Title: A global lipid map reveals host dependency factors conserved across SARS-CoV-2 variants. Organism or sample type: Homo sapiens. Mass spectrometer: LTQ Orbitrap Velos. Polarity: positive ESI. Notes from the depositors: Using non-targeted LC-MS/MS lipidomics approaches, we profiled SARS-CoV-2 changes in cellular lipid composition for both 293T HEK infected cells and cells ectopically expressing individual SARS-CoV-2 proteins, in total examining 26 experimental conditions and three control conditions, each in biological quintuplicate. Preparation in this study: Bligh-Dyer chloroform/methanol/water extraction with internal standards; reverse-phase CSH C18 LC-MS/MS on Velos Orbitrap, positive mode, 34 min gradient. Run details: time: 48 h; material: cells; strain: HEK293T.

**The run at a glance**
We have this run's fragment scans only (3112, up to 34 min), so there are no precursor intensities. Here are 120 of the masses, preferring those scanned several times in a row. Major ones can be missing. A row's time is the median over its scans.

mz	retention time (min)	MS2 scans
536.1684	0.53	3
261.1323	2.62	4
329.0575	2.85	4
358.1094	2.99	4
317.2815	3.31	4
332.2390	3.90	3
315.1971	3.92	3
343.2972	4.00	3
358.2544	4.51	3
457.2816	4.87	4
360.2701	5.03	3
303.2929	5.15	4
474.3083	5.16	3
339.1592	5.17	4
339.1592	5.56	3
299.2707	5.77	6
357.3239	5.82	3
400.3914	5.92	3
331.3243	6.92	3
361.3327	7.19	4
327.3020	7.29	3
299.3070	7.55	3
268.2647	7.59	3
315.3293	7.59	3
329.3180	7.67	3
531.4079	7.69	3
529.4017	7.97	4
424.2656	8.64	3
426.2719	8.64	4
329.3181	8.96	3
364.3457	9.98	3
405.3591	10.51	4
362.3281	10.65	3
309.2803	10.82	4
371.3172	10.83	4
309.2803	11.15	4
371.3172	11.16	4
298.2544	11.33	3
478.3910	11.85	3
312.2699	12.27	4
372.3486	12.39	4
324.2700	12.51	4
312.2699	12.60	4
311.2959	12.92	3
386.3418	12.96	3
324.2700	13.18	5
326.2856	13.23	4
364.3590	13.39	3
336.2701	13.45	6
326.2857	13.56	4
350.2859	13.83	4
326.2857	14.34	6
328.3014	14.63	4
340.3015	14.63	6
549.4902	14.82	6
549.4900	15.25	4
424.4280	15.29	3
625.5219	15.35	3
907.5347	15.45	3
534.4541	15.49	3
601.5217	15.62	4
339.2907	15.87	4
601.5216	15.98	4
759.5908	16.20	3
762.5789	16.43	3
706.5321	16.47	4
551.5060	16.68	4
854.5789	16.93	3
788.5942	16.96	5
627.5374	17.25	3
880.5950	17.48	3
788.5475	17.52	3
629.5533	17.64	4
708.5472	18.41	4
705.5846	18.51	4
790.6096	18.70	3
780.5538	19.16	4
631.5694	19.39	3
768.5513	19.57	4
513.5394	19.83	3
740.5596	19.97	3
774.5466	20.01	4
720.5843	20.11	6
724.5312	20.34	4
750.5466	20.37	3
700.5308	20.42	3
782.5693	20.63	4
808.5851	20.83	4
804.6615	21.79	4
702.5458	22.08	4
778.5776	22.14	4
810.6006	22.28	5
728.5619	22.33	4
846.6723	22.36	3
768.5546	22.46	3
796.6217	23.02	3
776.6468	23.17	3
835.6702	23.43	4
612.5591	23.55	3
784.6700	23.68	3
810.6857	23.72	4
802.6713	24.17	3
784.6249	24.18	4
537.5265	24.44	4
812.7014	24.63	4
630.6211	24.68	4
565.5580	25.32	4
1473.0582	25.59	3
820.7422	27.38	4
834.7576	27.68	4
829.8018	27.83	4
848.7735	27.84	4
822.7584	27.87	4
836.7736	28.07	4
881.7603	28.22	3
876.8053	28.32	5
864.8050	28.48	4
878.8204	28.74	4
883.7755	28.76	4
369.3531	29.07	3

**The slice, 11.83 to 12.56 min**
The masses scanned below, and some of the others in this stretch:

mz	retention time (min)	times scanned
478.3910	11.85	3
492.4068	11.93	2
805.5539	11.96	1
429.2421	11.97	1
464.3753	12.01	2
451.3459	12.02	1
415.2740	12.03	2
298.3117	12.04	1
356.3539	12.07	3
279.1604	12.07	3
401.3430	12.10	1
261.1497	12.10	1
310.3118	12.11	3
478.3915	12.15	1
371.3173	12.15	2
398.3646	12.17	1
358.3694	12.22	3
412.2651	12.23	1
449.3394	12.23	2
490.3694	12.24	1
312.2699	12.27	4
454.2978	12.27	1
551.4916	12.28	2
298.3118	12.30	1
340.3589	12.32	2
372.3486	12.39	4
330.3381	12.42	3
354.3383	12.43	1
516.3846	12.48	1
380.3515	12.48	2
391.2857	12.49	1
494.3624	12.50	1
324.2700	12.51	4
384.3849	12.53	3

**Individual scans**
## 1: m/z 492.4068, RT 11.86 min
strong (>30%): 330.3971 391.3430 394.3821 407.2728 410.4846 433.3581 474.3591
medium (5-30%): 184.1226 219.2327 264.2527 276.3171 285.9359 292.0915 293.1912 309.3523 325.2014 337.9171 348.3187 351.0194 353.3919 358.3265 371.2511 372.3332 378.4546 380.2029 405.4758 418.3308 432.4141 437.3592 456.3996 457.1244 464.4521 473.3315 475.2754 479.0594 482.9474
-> Best ion formula, uncertain: C30H54NO4+. A better scan would help confirm this. Much of the strong signal is not assigned to this ion.

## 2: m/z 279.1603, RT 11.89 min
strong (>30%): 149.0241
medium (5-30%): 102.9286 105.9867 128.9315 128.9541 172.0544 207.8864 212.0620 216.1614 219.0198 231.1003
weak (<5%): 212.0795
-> C16H23O4+; most likely C16H22O4 as [M+H]+. No structure assigned. Class: Benzene and substituted derivatives.
Possible structures for C16H22O4 [M+H]+ (probability): 13% Diisobutyl phthalate, CC(C)COC(=O)c1ccccc1C(=O)OCC(C)C; 6% Octyl hydrogen phthalate, CCCCCCCCOC(=O)c1ccccc1C(=O)O; 6% Dibutyl phthalate, CCCCOC(=O)c1ccccc1C(=O)OCCCC; 5% MEHP, CCCCC(CC)COC(=O)c1ccccc1C(=O)O; 70% something else

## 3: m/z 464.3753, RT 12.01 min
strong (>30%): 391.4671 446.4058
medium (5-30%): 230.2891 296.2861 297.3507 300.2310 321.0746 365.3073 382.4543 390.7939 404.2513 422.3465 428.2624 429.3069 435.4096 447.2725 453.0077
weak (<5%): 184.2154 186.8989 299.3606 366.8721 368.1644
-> Best ion formula, uncertain: C28H50NO4+. Much of the strong signal is not assigned to this ion.

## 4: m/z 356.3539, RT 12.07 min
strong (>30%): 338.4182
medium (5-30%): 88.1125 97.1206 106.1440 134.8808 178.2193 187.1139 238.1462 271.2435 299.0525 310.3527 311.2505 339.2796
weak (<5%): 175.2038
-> Best ion formula, uncertain: C22H46NO2+. Much of the strong signal is not assigned to this ion.

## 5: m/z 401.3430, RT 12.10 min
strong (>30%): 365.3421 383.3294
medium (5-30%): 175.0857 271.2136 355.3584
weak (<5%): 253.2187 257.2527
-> Best ion formula, uncertain: C27H45O2+.

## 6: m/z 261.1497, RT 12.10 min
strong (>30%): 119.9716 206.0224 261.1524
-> The ion is C16H21O3+. A better scan would help confirm this.

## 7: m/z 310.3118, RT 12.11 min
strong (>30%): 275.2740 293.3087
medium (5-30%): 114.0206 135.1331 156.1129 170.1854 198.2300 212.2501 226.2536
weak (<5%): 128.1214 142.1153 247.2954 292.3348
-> A weak lead: FA 20:1 amide, C20H39NO, [M+H]+.

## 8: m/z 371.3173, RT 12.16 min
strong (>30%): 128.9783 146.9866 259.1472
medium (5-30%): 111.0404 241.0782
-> The ion is C22H43O4+. A better scan would help confirm this. Much of the strong signal is not assigned to this ion.

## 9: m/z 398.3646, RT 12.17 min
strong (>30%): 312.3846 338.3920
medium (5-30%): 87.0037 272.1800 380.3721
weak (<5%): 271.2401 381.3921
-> The ion is C24H48NO3+. A better scan would help confirm this. Much of the strong signal is not assigned to this ion.

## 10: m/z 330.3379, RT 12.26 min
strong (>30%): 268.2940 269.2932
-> Best ion formula, uncertain: C20H44NO2+. Much of the strong signal is not assigned to this ion.

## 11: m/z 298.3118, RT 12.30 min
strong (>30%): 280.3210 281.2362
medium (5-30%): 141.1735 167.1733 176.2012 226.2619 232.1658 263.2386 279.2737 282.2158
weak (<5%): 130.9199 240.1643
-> The ion is C19H40NO+. Much of the strong signal is not assigned to this ion.

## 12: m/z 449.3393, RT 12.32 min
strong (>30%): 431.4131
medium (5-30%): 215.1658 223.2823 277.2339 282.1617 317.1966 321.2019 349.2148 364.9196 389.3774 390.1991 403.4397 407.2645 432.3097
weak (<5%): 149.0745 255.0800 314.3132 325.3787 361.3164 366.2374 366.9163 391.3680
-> Best ion formula, uncertain: C26H45N2O4+. A better scan would help confirm this. Much of the strong signal is not assigned to this ion.

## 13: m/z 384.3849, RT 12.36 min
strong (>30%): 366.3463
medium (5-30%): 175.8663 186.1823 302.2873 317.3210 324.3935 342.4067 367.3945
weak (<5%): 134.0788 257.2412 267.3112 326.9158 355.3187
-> Best ion formula, uncertain: C24H50NO2+.

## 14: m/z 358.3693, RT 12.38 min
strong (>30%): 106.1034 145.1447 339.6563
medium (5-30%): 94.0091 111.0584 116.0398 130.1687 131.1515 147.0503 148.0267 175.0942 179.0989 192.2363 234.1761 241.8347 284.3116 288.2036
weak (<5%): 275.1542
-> Best ion formula, uncertain: C22H48NO2+. Much of the strong signal is not assigned to this ion.

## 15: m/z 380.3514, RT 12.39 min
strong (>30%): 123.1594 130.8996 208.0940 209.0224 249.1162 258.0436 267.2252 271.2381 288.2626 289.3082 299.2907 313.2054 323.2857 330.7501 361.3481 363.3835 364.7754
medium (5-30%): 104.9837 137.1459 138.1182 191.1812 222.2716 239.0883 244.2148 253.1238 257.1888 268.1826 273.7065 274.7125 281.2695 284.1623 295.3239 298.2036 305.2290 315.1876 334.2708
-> Best ion formula, uncertain: C22H47NNaO2+. This ion alone may not settle the call. Much of the strong signal is not assigned to this ion.

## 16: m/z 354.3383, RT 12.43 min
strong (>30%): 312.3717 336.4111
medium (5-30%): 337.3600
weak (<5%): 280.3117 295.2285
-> Best ion formula, uncertain: C22H44NO2+. A better scan would help confirm this. Much of the strong signal is not assigned to this ion.

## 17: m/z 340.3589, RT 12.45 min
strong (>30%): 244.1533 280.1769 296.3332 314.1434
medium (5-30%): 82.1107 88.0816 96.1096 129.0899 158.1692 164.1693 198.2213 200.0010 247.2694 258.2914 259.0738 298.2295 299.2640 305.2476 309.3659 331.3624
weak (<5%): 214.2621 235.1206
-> Best ion formula, uncertain: C22H46NO+. Much of the strong signal is not assigned to this ion.

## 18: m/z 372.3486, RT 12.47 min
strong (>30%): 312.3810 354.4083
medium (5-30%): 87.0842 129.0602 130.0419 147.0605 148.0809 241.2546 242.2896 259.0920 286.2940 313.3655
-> Best ion formula, uncertain: C22H46NO3+. Much of the strong signal is not assigned to this ion.

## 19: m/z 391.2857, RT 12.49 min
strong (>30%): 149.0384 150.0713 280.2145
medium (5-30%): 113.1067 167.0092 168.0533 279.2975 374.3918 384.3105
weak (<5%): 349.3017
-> The ion is C24H39O4+. A better scan would help confirm this. Much of the strong signal is not assigned to this ion.

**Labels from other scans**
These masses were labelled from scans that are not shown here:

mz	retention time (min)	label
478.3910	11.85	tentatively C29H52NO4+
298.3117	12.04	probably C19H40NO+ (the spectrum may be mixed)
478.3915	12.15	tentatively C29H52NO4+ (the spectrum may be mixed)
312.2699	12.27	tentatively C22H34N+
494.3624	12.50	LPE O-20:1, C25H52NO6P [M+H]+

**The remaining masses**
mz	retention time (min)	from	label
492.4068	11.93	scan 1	tentatively C30H54NO4+ (the spectrum may be mixed)
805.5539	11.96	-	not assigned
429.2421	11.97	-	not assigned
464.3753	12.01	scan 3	tentatively C28H50NO4+ (the spectrum may be mixed)
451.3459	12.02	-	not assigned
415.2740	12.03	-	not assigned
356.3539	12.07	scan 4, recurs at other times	tentatively C22H46NO2+ (the spectrum may be mixed) (perhaps background, or a peak's tail)
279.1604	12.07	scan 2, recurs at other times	probably C16H22O4 [M+H]+ (perhaps background, or a peak's tail)
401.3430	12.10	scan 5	tentatively C27H45O2+
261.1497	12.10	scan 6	probably C16H21O3+
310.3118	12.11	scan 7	tentatively FA 20:1 amide, C20H39NO [M+H]+
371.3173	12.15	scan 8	probably C22H43O4+ (the spectrum may be mixed)
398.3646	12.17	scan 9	probably C24H48NO3+ (the spectrum may be mixed)
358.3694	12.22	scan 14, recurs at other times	tentatively C22H48NO2+ (the spectrum may be mixed) (perhaps background, or a peak's tail)
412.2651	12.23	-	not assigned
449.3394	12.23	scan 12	tentatively C26H45N2O4+ (the spectrum may be mixed)
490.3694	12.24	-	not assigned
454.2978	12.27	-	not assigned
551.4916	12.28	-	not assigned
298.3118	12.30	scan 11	probably C19H40NO+ (the spectrum may be mixed)
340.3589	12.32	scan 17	tentatively C22H46NO+ (the spectrum may be mixed)
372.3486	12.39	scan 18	tentatively C22H46NO3+ (the spectrum may be mixed)
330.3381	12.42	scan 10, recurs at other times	tentatively C20H44NO2+ (the spectrum may be mixed) (perhaps background, or a peak's tail)
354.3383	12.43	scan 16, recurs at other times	tentatively C22H44NO2+ (the spectrum may be mixed) (perhaps background, or a peak's tail)
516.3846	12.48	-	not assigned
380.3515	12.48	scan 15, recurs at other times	tentatively C22H47NNaO2+ (the spectrum may be mixed) (perhaps background, or a peak's tail)
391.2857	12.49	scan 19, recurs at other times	probably C24H39O4+ (the spectrum may be mixed) (perhaps background, or a peak's tail)
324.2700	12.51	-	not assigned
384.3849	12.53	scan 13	tentatively C24H50NO2+